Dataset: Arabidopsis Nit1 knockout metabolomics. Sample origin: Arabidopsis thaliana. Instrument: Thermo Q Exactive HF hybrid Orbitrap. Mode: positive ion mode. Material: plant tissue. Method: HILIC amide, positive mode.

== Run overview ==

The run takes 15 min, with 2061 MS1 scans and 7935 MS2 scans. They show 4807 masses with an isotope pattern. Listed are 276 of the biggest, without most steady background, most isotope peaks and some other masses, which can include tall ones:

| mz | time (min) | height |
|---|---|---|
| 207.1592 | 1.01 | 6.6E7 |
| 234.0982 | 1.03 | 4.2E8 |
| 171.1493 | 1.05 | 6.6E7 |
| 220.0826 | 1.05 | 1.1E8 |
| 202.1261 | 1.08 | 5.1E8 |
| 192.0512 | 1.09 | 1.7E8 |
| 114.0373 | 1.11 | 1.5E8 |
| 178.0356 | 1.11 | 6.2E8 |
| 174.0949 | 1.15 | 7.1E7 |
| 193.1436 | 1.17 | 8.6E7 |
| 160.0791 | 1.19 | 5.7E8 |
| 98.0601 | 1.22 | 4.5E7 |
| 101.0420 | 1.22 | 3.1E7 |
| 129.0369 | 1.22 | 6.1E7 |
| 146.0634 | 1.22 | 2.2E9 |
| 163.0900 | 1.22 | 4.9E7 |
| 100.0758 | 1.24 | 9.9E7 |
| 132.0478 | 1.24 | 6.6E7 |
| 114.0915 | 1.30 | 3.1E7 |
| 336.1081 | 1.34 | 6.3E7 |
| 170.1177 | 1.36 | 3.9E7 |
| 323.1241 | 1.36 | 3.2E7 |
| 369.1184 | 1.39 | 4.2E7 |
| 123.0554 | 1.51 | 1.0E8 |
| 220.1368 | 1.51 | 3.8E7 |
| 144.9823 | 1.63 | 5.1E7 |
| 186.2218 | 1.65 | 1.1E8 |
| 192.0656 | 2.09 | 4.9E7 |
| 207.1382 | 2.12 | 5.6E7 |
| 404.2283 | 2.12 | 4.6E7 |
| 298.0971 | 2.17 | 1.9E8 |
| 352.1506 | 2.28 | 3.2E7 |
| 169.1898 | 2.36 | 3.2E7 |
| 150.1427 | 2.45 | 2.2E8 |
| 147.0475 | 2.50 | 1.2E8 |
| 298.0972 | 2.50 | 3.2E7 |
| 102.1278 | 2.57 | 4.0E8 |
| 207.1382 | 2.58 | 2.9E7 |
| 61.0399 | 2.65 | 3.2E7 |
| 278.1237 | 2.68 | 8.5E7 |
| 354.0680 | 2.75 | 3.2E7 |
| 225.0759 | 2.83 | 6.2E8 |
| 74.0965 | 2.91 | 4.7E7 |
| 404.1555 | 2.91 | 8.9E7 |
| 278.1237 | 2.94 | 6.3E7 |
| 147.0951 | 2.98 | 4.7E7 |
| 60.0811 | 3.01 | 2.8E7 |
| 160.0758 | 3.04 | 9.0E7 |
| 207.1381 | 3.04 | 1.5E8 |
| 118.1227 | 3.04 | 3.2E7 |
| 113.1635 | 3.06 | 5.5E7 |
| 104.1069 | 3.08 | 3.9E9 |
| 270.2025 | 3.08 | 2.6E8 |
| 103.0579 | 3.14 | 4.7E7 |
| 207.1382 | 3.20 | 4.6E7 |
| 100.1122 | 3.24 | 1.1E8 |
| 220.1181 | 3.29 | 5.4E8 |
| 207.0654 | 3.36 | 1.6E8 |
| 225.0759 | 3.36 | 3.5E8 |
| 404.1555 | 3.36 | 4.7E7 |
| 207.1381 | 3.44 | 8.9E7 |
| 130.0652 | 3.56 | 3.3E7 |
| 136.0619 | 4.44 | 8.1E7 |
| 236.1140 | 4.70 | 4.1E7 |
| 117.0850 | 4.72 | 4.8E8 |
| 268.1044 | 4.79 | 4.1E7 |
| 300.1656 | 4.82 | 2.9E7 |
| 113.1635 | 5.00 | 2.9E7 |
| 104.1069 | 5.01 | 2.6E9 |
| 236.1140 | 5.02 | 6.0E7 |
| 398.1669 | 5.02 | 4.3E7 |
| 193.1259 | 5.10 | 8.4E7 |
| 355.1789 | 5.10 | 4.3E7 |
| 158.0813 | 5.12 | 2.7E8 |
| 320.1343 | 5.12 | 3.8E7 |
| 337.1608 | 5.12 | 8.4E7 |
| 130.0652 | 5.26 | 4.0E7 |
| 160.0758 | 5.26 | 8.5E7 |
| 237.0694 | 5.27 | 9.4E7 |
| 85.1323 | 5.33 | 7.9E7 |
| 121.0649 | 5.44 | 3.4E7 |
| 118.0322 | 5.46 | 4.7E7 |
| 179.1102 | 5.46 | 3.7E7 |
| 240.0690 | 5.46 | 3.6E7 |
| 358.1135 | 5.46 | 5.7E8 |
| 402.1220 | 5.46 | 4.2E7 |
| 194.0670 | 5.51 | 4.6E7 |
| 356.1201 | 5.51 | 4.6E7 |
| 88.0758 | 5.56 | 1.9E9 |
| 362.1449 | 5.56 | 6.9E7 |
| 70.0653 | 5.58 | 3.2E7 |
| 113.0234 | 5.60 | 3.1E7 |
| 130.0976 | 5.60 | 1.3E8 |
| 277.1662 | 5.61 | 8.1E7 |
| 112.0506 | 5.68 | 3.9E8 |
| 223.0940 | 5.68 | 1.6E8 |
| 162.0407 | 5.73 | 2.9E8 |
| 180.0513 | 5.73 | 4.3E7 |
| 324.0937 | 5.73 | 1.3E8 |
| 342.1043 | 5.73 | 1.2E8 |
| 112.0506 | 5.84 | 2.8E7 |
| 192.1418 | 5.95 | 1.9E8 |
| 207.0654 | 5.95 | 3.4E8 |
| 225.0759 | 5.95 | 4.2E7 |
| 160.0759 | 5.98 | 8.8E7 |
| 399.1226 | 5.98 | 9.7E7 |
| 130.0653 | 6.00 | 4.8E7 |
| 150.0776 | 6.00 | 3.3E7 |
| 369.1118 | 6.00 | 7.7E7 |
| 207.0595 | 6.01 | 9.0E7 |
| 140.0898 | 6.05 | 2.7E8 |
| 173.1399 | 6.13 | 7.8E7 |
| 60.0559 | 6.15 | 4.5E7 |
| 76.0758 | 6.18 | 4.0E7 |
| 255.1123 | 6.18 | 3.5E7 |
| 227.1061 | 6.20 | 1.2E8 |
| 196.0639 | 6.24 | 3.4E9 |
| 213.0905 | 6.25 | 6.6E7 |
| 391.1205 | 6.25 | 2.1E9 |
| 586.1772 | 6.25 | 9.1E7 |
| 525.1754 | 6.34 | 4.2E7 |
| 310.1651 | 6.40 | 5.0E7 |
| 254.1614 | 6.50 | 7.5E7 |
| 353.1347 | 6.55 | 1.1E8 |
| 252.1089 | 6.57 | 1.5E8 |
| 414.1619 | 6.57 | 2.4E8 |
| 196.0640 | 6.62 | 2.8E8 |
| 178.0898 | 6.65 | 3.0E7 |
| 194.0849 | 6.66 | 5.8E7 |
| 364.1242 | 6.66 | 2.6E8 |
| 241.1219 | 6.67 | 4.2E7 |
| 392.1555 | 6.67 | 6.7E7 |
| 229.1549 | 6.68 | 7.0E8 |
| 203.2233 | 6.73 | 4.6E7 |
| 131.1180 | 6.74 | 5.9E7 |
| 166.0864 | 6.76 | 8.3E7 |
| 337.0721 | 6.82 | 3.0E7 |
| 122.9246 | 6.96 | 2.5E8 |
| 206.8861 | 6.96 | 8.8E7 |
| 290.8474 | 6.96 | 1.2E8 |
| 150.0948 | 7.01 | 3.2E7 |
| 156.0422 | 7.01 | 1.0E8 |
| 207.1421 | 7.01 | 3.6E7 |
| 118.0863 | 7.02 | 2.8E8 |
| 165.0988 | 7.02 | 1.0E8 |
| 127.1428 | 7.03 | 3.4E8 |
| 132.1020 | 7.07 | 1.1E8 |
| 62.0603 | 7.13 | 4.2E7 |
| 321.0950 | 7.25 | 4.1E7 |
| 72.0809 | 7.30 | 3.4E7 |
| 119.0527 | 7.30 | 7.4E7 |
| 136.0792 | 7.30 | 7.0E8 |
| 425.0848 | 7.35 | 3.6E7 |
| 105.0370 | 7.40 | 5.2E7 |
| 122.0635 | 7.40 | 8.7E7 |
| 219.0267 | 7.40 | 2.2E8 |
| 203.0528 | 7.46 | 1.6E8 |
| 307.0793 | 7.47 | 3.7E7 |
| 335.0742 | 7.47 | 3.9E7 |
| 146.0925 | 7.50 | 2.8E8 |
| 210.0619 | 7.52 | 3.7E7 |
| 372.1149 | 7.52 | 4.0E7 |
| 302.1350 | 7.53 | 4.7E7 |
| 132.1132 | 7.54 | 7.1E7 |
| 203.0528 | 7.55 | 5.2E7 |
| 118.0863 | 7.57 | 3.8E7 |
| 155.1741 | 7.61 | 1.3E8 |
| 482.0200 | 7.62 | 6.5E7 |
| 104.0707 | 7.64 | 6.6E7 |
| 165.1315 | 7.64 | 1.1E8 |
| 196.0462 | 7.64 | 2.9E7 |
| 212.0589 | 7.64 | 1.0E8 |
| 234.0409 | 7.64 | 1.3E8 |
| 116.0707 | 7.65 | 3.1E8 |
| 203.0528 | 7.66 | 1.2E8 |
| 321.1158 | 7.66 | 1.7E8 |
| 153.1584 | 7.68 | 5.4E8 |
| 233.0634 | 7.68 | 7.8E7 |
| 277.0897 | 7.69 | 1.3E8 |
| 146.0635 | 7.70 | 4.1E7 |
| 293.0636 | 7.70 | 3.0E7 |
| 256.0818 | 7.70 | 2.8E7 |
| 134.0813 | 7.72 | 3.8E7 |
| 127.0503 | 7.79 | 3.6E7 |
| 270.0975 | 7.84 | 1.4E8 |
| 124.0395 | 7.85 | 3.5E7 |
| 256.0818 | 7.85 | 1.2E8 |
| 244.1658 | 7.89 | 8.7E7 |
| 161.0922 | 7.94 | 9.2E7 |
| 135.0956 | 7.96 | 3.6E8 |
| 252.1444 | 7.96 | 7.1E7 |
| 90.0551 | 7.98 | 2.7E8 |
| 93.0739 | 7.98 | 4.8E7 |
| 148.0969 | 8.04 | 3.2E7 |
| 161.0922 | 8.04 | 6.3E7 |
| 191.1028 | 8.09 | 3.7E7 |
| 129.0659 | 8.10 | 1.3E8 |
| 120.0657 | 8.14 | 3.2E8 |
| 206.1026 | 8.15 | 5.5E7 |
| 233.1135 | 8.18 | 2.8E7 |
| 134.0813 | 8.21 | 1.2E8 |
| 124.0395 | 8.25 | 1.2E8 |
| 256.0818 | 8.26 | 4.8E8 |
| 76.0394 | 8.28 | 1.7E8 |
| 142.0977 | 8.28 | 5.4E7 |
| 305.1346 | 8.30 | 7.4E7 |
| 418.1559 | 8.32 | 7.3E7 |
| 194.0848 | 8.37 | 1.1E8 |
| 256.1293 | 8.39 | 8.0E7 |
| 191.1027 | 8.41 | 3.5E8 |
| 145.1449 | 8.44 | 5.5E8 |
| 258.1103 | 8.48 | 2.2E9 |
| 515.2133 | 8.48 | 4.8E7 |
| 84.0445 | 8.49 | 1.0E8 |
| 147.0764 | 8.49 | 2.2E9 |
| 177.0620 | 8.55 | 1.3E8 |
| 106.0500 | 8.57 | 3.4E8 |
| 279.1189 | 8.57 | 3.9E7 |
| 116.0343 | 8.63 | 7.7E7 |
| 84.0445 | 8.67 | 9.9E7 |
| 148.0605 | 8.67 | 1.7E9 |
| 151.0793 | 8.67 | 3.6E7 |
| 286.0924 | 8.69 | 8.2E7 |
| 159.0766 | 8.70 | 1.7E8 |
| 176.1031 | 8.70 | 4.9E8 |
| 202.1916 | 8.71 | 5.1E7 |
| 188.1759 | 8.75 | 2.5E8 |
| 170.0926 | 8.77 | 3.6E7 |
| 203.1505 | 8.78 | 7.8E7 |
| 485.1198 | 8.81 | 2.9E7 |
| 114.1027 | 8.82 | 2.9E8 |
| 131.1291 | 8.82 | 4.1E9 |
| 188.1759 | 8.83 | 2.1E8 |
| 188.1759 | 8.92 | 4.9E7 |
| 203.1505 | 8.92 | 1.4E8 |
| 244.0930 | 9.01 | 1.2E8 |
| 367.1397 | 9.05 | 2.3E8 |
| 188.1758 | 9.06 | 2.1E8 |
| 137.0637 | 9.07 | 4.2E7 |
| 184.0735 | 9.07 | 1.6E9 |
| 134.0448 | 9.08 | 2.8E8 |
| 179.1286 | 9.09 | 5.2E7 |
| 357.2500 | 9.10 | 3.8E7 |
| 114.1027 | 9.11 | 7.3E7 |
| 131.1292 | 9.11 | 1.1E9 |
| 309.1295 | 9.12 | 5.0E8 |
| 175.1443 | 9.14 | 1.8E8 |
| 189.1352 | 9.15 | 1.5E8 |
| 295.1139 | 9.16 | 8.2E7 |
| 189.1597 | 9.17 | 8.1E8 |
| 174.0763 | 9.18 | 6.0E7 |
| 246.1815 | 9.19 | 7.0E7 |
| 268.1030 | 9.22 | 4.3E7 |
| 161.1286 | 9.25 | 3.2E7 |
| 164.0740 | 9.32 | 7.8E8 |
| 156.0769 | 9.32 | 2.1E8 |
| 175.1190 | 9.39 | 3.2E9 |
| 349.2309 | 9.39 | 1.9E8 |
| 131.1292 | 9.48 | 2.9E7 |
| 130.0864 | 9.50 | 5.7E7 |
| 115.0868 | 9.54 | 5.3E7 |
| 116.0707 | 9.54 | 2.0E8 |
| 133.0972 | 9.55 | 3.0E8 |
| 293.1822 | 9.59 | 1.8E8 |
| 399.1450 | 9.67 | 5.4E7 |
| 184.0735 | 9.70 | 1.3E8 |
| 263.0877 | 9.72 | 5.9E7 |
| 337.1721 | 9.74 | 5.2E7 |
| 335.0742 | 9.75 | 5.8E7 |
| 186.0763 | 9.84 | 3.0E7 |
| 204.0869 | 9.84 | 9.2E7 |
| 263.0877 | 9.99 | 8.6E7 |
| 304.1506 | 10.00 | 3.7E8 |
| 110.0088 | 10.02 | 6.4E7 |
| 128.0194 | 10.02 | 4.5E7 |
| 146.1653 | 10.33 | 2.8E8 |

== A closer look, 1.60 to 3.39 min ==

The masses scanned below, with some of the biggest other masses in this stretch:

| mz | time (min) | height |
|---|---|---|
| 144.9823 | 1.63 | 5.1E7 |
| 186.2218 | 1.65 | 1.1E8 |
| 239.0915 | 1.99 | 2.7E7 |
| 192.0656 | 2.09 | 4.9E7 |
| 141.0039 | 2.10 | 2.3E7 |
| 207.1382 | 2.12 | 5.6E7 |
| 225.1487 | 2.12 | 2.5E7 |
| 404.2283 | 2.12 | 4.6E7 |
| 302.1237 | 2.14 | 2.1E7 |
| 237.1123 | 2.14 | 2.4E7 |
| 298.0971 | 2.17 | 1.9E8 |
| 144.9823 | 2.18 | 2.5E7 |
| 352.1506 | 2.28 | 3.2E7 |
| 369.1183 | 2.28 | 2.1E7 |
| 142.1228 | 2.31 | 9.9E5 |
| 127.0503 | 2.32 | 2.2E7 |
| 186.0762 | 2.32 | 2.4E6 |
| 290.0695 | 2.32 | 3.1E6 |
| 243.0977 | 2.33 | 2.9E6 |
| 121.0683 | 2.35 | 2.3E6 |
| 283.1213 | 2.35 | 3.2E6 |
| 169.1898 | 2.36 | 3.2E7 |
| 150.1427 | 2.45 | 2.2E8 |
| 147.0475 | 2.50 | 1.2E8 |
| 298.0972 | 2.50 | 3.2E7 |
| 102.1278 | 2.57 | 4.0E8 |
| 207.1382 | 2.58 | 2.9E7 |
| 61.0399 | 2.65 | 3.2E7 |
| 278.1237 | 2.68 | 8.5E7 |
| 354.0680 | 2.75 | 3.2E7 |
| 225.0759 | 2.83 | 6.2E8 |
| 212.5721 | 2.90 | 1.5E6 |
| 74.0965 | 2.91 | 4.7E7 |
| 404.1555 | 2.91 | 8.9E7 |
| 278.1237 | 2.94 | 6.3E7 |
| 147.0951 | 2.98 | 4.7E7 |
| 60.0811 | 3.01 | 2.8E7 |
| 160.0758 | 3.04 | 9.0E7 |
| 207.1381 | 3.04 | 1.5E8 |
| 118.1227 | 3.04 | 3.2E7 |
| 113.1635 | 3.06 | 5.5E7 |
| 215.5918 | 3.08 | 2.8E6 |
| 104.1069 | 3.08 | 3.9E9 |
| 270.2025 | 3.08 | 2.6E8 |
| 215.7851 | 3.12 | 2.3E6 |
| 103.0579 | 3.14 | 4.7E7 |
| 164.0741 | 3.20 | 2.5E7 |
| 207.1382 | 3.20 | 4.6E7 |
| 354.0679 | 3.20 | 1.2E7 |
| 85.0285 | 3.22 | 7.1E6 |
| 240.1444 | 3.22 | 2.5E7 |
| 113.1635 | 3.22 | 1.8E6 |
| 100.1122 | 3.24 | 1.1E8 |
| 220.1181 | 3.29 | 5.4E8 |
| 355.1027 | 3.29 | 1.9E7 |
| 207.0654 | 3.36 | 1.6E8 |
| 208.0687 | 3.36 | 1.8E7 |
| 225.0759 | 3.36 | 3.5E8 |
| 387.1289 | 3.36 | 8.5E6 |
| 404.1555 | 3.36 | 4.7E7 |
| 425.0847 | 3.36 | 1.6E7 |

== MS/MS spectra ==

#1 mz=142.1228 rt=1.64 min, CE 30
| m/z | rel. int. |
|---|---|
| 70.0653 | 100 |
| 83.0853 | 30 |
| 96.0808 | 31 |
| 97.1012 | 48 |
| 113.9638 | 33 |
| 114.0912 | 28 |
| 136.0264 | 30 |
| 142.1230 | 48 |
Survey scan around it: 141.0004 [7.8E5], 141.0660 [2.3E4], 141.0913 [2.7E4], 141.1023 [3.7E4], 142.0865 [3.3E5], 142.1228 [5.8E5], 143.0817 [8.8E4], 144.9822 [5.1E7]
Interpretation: Ion formula C8H16NO+; adduct and structure open.
Ranked candidates for C8H17NO2 [M+H-H2O]+:
- Pregabalin, CC(C)CC(CN)CC(=O)O 0.18
- none of these 0.82
Peak assignments:
- 70.0653 C4H8N+
- 83.0853 C6H11+
- 96.0808 C6H10N+
- 97.1012 C7H13+
- 114.0912 C6H12NO+
- 142.1230 precursor

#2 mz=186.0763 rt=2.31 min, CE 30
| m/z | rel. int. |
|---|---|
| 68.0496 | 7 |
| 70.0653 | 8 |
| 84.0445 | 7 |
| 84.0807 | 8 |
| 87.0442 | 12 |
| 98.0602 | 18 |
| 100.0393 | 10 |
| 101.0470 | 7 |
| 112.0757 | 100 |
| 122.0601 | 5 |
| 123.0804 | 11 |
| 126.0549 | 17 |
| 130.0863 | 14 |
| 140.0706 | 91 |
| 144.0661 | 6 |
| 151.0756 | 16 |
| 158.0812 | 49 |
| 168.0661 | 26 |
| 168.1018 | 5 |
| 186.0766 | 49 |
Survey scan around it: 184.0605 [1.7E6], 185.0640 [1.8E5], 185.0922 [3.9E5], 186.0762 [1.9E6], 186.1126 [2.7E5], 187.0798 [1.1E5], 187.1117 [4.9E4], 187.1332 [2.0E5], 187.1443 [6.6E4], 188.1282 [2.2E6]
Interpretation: Ion formula C8H12NO4+; adduct and structure open.
Peak assignments:
- 68.0496 C4H6N+
- 70.0653 C4H8N+
- 84.0445 C4H6NO+
- 84.0807 C5H10N+
- 87.0442 C4H7O2+
- 98.0602 C5H8NO+
- 100.0393 C4H6NO2+
- 112.0757 C6H10NO+
- 122.0601 C7H8NO+
- 126.0549 C6H8NO2+
- 130.0863 C6H12NO2+
- 140.0706 C7H10NO2+
- 144.0661 C6H10NO3+
- 158.0812 C7H12NO3+
- 168.0661 C8H10NO3+
- 186.0766 precursor

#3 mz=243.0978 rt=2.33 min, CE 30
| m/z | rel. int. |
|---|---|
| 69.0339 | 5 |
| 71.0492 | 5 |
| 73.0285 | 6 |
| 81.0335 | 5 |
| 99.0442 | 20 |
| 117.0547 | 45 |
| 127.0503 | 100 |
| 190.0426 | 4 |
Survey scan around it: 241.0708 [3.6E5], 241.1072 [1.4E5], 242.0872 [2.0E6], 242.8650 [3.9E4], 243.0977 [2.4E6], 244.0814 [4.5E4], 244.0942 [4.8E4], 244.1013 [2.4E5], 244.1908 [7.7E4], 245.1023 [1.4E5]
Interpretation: C10H14N2O5, seen as [M+H]+. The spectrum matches Thymidine, Cc1cn(C2CC(O)C(CO)O2)c(=O)nc1O (MSI level 2). Stereochemistry is not determined.
Peak assignments:
- 69.0339 C4H5O+
- 71.0492 C4H7O+
- 73.0285 C3H5O2+
- 81.0335 C5H5O+
- 99.0442 C5H7O2+
- 117.0547 C5H9O3+ from *C1CC(O)C(CO)O1
- 127.0503 C5H7N2O2+ from *n1cc(C)c(O)nc1=O

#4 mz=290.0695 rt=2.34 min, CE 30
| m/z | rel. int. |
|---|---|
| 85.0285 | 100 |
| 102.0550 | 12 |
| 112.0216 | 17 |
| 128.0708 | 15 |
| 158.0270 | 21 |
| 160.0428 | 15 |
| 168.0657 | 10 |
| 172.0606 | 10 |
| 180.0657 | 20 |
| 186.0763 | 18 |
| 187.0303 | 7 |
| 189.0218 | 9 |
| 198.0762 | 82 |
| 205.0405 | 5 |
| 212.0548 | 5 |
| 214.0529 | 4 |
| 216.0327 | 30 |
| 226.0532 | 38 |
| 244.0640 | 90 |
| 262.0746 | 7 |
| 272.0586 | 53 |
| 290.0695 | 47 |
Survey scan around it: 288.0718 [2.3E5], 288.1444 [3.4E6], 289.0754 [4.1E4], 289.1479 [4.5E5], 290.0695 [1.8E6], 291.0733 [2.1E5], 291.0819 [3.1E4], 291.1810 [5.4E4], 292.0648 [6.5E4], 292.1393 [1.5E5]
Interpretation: Ion C11H16NO6S+, likely [M+H]+ of C11H15NO6S; structure open. Likely class: Carboxylic acids and derivatives.
Peak assignments:
- 85.0285 C4H5O2+
- 102.0550 C4H8NO2+
- 112.0216 C5H6NS+
- 128.0708 C6H10NO2+
- 158.0270 C6H8NO2S+
- 160.0428 C6H10NO2S+
- 168.0657 C8H10NO3+
- 172.0606 C7H10NO4+
- 180.0657 C9H10NO3+
- 186.0763 C8H12NO4+
- 189.0218 C7H9O4S+
- 198.0762 C9H12NO4+
- 212.0548 C9H10NO5+
- 214.0529 C9H12NO3S+
- 216.0327 C8H10NO4S+
- 226.0532 C10H12NO3S+
- 244.0640 C10H14NO4S+
- 262.0746 C10H16NO5S+
- 272.0586 C11H14NO5S+
- 290.0695 precursor

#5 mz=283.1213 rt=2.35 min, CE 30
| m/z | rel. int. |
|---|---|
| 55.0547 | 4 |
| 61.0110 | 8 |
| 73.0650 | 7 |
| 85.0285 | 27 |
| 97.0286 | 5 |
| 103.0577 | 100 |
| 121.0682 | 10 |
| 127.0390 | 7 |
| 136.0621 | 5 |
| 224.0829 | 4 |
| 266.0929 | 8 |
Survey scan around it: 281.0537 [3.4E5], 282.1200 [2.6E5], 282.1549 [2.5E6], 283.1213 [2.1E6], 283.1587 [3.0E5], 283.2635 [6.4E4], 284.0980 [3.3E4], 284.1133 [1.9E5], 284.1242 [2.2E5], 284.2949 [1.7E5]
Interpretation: Ion C11H23O6S+, likely [M+H]+ of C11H22O6S; structure open.
Ranked candidates for C11H22O6S [M+H]+:
- CSCCCCOC1OC(CO)C(O)C(O)C1O (in silico) 0.12
- none of these 0.88
Peak assignments:
- 55.0547 C4H7+
- 61.0110 C2H5S+
- 73.0650 C4H9O+
- 85.0285 C4H5O2+
- 97.0286 C5H5O2+
- 103.0577 C5H11S+
- 121.0682 C5H13OS+
- 127.0390 C6H7O3+

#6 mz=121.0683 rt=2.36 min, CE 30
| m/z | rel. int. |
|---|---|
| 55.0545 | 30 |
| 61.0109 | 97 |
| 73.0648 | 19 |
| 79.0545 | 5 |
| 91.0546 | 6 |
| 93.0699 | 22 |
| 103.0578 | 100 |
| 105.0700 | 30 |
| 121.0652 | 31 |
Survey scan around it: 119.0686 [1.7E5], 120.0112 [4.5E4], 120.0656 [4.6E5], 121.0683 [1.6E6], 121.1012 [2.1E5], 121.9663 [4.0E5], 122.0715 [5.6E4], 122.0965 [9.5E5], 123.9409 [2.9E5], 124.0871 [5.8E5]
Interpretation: Elutes with scan 5, whose fragments include this mass, so it may be a piece broken off in the ion source. Going by this scan only: Ion C5H13OS+, likely [M+H]+ of C5H12OS; structure open.
Ranked candidates for C5H12OS [M+H]+:
- 4-methylsulanylbutan-2-ol, CSCCC(C)O 0.45
- none of these 0.55
Peak assignments:
- 55.0545 C4H7+
- 61.0109 C2H5S+
- 73.0648 C4H9O+
- 103.0578 C5H11S+

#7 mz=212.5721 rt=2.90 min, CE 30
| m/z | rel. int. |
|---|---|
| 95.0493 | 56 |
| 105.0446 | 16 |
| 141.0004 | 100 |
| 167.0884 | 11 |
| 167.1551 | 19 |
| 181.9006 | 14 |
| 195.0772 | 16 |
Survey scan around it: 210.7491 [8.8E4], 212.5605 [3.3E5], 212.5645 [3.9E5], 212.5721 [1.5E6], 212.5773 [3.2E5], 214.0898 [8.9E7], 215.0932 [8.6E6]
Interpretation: Unknown.

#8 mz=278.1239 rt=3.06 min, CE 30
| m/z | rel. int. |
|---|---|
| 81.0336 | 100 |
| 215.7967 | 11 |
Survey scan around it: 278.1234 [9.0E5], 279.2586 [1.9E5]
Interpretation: Tentative composition C11H20NO7+.
Peak assignments:
- 81.0336 C5H5O+

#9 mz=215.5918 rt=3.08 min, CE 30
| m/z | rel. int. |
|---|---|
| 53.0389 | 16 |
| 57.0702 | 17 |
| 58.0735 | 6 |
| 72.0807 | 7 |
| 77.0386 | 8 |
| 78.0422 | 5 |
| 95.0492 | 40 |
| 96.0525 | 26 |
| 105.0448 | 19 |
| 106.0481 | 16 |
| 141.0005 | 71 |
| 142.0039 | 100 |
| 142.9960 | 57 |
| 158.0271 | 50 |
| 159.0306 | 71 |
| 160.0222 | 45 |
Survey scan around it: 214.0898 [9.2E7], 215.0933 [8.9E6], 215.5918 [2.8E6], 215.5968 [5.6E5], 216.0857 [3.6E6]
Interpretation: Not annotated. The spectrum may be mixed.

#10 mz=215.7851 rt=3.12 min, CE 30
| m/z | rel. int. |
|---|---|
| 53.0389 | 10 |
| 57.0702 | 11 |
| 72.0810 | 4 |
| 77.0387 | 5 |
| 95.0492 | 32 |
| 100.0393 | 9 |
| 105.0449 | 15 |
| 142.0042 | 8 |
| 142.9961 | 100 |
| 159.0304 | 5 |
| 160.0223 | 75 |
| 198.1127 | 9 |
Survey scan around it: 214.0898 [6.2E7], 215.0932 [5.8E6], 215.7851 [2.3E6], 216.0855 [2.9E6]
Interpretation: Not annotated. The spectrum may be mixed.

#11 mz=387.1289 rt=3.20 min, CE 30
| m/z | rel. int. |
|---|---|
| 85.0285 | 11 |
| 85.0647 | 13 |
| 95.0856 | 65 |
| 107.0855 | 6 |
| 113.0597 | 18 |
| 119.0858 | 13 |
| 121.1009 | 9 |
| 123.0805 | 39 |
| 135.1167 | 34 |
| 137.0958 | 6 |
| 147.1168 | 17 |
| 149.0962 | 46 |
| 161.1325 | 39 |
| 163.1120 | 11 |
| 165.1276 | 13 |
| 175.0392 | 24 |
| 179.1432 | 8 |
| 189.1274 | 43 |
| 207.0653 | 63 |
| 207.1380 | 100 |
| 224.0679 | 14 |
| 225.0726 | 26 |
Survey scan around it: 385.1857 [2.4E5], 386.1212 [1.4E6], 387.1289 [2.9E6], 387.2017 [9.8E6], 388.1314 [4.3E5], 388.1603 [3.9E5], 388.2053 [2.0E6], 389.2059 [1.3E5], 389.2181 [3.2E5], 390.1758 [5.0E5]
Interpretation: Tentatively Sinapoylhexoside, COc1cc(C=CC(=O)OC2OC(CO)C(O)C(O)C2O)cc(OC)c1O or a related isomer (C17H22O10, [M+H]+). The spectrum may be mixed.
Peak assignments:
- 85.0285 C4H5O2+
- 85.0647 C5H9O+
- 95.0856 C7H11+
- 107.0855 C8H11+
- 113.0597 C6H9O2+
- 119.0858 C9H11+
- 121.1009 C9H13+
- 123.0805 C8H11O+
- 135.1167 C10H15+
- 137.0958 C9H13O+
- 147.1168 C11H15+
- 149.0962 C10H13O+
- 161.1325 C12H17+
- 163.1120 C11H15O+
- 165.1276 C11H17O+
- 175.0392 C10H7O3+
- 179.1432 C12H19O+
- 189.1274 C13H17O+
- 207.0653 C11H11O4+
- 207.1380 C13H19O2+
- 224.0679 C11H12O5+•

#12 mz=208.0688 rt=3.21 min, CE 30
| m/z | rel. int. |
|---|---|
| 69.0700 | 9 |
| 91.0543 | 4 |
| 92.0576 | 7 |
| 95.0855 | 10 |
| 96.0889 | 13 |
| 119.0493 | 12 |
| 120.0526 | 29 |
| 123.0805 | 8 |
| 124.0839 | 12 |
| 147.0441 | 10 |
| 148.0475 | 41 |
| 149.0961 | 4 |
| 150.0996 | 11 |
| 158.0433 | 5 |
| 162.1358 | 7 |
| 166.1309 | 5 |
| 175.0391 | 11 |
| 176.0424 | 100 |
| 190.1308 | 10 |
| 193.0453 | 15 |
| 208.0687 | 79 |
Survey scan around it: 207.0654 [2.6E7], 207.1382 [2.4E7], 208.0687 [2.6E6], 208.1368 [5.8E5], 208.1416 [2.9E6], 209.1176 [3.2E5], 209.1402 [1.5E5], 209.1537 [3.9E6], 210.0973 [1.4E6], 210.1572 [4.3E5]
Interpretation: Ion formula C11H11O4+; adduct and structure open. The selected precursor is its M+1 isotope peak. The spectrum may be mixed.

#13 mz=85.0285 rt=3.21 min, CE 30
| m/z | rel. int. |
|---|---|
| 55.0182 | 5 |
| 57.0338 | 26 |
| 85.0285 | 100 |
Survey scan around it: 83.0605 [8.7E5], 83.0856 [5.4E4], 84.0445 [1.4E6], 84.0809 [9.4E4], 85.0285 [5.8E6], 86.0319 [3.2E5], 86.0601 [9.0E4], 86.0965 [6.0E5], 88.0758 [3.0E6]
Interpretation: Ion C4H5O2+, likely [M+H]+ of C4H4O2; structure open.
Ranked candidates for C4H6O3 [M+H-H2O]+:
- T-HCA, O=C(O)C=CCO 0.11
- none of these 0.89
Peak assignments:
- 55.0182 C3H3O+
- 57.0338 C3H5O+
- 85.0285 precursor

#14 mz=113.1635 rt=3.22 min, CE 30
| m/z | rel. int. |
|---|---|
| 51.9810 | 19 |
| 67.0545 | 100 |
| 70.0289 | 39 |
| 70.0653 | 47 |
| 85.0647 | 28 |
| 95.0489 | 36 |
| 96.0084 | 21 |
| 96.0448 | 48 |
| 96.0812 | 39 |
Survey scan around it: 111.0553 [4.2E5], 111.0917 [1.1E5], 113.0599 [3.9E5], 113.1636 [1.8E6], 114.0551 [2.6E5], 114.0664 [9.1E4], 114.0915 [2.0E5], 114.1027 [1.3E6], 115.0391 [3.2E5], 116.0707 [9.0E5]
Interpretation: Unassigned.

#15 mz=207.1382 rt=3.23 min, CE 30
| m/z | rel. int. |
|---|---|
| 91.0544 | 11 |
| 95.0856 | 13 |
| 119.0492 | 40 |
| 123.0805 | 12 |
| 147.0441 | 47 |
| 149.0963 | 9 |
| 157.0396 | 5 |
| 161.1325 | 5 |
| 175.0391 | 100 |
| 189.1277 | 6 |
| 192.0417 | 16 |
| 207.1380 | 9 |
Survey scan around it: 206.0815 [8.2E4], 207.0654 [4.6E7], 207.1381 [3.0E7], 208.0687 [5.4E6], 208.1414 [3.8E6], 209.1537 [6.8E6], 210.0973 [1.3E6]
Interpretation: Tentative composition C13H19O2+. May be an in-source fragment. Some main peaks are unassigned, so the spectrum may be mixed. The spectrum may be mixed.

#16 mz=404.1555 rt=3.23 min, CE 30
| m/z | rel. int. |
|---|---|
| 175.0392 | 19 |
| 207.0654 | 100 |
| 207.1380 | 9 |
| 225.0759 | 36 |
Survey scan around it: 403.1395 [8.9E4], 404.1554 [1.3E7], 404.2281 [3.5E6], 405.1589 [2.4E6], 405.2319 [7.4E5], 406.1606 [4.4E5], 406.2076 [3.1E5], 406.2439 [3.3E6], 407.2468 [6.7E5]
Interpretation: Tentatively Sinapic acid O-glucoside, COc1cc(C=CC(=O)O)cc(OC)c1OC1OC(CO)C(O)C(O)C1O or a related isomer (C17H22O10, [M+NH4]+).
Ranked candidates for C17H22O10 [M+NH4]+:
- Sinapic acid O-glucoside, COc1cc(C=CC(=O)O)cc(OC)c1OC1OC(CO)C(O)C(O)C1O 0.38
- Sinapoylhexoside, COc1cc(C=CC(=O)OC2OC(CO)C(O)C(O)C2O)cc(OC)c1O 0.38
- none of these 0.24
Peak assignments:
- 175.0392 C10H7O3+
- 207.0654 C11H11O4+
- 207.1380 C13H19O2+
- 225.0759 C11H13O5+

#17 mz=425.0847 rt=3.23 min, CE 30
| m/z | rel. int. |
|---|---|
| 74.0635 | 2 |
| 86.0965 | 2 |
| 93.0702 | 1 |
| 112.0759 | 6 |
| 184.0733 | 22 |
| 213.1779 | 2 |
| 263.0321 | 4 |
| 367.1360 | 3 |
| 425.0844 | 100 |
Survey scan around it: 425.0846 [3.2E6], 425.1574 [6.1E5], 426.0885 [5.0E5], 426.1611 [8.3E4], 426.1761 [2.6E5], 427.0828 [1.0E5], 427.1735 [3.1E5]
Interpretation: Elutes with scan 11, and the two masses fit one molecule, C17H22O10, as [M+H]+ there and [M+K]+ here. From this scan alone: Losses from the precursor: C6H10O5 to 263.0321. Low-mass fragments fit 112.0759 C6H10NO+, 93.0702 C7H9+, 86.0965 C5H12N+.

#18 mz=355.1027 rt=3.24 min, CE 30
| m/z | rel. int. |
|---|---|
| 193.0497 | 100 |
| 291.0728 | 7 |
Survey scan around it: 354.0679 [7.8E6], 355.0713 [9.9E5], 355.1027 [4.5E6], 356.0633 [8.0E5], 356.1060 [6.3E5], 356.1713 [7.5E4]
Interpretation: Likely Scopolin, COc1cc2ccc(=O)oc2cc1OC1OC(CO)C(O)C(O)C1O or a close isomer (C16H18O9, [M+H]+). A better scan would help confirm this.
Ranked candidates for C16H18O9 [M+H]+:
- Scopolin, COc1cc2ccc(=O)oc2cc1OC1OC(CO)C(O)C(O)C1O 0.45
- Magnolioside, COc1cc2oc(=O)ccc2cc1OC1OC(CO)C(O)C(O)C1O 0.06
- none of these 0.49
Peak assignments:
- 193.0497 C10H9O4+

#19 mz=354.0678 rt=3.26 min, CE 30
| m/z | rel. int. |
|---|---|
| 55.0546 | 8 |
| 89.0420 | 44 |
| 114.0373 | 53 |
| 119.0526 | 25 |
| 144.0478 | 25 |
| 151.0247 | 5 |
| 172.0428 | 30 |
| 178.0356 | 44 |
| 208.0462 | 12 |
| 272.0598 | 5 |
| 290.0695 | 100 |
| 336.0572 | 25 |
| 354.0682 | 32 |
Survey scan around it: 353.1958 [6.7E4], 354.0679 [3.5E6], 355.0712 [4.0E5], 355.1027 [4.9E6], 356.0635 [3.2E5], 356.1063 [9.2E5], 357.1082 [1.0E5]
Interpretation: Tentative formulas, best first: C12H20NO7S2+, score 0.65. The first would be C12H19NO7S2 as [M+H]+. Under C12H20NO7S2+: peaks explained: 336.0572 C12H18NO6S2+, 290.0695 C11H16NO6S+, 272.0598 C11H14NO5S+, 172.0428 C7H10NO2S+, 144.0478 C6H10NOS+, 119.0526 C5H11OS+, 114.0373 C5H8NS+, 89.0420 C4H9S+, 55.0546 C4H7+. Losses from the precursor: H2O to 336.0572, C6H8O6 to 178.0356.

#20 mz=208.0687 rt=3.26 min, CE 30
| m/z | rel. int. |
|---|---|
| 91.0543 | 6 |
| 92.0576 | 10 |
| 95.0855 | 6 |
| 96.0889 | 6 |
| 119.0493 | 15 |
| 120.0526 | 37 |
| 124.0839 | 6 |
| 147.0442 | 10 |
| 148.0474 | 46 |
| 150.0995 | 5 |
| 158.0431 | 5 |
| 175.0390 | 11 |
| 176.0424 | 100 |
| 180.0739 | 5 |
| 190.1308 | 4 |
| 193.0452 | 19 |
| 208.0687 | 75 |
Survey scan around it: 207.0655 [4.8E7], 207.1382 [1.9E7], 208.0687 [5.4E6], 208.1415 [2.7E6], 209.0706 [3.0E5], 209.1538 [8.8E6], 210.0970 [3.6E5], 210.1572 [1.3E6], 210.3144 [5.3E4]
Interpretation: Ion formula C11H11O4+; adduct and structure open. The selected precursor is its M+1 isotope peak.

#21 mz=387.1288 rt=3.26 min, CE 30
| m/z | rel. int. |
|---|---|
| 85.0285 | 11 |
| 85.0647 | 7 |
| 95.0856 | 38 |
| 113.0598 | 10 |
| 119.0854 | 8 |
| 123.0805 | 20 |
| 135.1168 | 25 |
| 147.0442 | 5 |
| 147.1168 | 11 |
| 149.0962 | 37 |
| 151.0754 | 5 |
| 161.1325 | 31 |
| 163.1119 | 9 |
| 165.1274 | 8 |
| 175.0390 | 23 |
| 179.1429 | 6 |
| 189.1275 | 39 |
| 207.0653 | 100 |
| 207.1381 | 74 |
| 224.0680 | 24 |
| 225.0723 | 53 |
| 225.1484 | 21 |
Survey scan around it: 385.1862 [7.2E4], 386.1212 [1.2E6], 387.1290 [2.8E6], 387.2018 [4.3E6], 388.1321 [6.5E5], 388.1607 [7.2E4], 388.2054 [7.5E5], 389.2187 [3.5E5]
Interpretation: Tentatively Sinapoylhexoside, COc1cc(C=CC(=O)OC2OC(CO)C(O)C(O)C2O)cc(OC)c1O or a related isomer (C17H22O10, [M+H]+). The spectrum may be mixed.
Ranked candidates for C17H22O10 [M+H]+:
- Sinapoylhexoside, COc1cc(C=CC(=O)OC2OC(CO)C(O)C(O)C2O)cc(OC)c1O 0.24
- Sinapic acid O-glucoside, COc1cc(C=CC(=O)O)cc(OC)c1OC1OC(CO)C(O)C(O)C1O 0.05
- none of these 0.71
Peak assignments:
- 85.0285 C4H5O2+
- 85.0647 C5H9O+
- 95.0856 C7H11+
- 113.0598 C6H9O2+
- 119.0854 C9H11+
- 123.0805 C8H11O+
- 135.1168 C10H15+
- 147.0442 C9H7O2+
- 147.1168 C11H15+
- 149.0962 C10H13O+
- 151.0754 C9H11O2+
- 161.1325 C12H17+
- 163.1119 C11H15O+
- 165.1274 C11H17O+
- 175.0390 C10H7O3+
- 179.1429 C12H19O+
- 189.1275 C13H17O+
- 207.0653 C11H11O4+
- 207.1381 C13H19O2+
- 224.0680 C11H12O5+•
- 225.1484 C13H21O3+

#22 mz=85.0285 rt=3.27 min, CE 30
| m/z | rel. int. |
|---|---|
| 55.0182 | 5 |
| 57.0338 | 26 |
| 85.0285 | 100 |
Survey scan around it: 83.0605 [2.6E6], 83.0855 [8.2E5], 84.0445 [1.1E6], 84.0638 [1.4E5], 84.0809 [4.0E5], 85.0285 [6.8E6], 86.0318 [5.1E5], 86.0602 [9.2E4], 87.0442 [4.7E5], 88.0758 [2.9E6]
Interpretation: Ion C4H5O2+, likely [M+H]+ of C4H4O2; structure open.
Ranked candidates for C4H6O3 [M+H-H2O]+:
- T-HCA, O=C(O)C=CCO 0.11
- none of these 0.89
Peak assignments:
- 55.0182 C3H3O+
- 57.0338 C3H5O+
- 85.0285 precursor

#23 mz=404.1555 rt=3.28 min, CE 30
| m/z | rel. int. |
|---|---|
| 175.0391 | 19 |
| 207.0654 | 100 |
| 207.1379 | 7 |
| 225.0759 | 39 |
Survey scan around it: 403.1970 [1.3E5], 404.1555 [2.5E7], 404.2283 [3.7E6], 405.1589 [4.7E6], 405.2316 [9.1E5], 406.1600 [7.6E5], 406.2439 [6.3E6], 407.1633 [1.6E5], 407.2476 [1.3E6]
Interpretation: Tentatively Sinapic acid O-glucoside, COc1cc(C=CC(=O)O)cc(OC)c1OC1OC(CO)C(O)C(O)C1O or a related isomer (C17H22O10, [M+NH4]+).
Ranked candidates for C17H22O10 [M+NH4]+:
- Sinapic acid O-glucoside, COc1cc(C=CC(=O)O)cc(OC)c1OC1OC(CO)C(O)C(O)C1O 0.38
- Sinapoylhexoside, COc1cc(C=CC(=O)OC2OC(CO)C(O)C(O)C2O)cc(OC)c1O 0.38
- none of these 0.24
Peak assignments:
- 175.0391 C10H7O3+
- 207.0654 C11H11O4+
- 207.1379 C13H19O2+
- 225.0759 C11H13O5+

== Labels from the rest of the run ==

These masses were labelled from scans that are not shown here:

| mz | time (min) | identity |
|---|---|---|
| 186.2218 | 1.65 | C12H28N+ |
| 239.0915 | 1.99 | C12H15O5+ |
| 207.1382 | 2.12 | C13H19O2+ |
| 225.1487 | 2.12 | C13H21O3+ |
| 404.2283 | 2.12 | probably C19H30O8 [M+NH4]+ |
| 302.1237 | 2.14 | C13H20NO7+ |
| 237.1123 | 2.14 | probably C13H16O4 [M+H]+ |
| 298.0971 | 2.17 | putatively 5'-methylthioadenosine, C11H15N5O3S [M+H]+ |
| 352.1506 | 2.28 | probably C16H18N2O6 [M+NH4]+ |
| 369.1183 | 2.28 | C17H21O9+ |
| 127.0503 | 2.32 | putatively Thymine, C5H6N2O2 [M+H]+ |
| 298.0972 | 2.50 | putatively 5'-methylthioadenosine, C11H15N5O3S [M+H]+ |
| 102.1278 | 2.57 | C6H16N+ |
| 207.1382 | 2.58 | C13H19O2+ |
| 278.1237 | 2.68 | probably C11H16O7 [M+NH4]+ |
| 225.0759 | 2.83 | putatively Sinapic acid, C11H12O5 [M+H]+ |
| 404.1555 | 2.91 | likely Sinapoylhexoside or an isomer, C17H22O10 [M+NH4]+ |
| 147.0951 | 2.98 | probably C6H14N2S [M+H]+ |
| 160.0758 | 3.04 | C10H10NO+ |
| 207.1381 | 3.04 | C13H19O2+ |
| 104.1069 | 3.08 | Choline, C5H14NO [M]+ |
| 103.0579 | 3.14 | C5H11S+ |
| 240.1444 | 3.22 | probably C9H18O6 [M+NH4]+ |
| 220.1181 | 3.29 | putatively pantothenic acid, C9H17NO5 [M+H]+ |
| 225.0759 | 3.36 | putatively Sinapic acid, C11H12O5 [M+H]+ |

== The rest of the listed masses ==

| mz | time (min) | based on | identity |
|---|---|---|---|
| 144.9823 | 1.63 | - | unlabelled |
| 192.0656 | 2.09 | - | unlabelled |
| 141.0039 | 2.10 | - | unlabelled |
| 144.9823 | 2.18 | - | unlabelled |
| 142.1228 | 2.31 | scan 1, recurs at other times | C8H16NO+ (perhaps background, or a peak's tail) |
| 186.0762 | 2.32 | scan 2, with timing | C8H12NO4+, probably an in-source fragment of the molecule that gives 290.0695 (C11H15NO6S) |
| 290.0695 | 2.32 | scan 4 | probably C11H15NO6S [M+H]+ |
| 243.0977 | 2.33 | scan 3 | putatively Thymidine, C10H14N2O5 [M+H]+ |
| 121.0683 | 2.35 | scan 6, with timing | C5H13OS+, probably an in-source fragment of the molecule that gives 283.1213 (C11H22O6S) |
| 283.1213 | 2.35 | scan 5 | probably C11H22O6S [M+H]+ |
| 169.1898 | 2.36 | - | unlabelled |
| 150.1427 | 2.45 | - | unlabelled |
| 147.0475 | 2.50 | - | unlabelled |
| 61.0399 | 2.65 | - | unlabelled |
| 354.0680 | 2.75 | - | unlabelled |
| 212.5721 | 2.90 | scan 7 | unlabelled |
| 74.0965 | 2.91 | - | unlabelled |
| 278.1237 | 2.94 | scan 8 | tentatively C11H20NO7+ |
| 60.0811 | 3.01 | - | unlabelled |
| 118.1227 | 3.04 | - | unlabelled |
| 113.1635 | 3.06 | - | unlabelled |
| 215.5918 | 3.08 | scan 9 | unlabelled |
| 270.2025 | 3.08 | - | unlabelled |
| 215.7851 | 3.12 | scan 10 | unlabelled |
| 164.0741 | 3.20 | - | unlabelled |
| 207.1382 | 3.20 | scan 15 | tentatively C13H19O2+ (the spectrum may be mixed) |
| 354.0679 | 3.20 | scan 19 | unlabelled |
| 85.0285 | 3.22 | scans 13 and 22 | probably C4H4O2 [M+H]+ |
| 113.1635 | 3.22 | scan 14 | unlabelled |
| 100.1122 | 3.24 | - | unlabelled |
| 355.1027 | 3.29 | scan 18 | likely Scopolin or an isomer, C16H18O9 [M+H]+ |
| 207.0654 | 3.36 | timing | probably [M+H-H2O]+ of the molecule that gives 225.0759 (putatively Sinapic acid) |
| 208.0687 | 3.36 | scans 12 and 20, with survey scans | probably an isotope peak of 207.0654 |
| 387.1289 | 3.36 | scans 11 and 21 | tentatively Sinapoylhexoside or an isomer, C17H22O10 [M+H]+ (the spectrum may be mixed) |
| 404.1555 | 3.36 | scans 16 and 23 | tentatively Sinapic acid O-glucoside or an isomer, C17H22O10 [M+NH4]+ |
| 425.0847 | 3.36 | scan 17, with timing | probably [M+K]+ of the molecule that gives 404.1555 (tentatively Sinapic acid O-glucoside or an isomer) |

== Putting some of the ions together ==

- At 2.32 min, 2 masses probably come from one molecule, C11H15NO6S: 290.0695 [M+H]+ and 186.0762 fragment.
- At 2.35 min, 2 masses probably come from one molecule, C11H22O6S: 283.1213 [M+H]+ and 121.0683 fragment.
- At 3.36 min, 2 masses probably come from one molecule, putatively Sinapic acid (C11H12O5): 225.0759 [M+H]+ and 207.0654 [M+H-H2O]+.
- At 3.36 min, 2 masses probably come from one molecule, tentatively Sinapic acid O-glucoside or an isomer (C17H22O10): 404.1555 [M+NH4]+ and 425.0847 [M+K]+.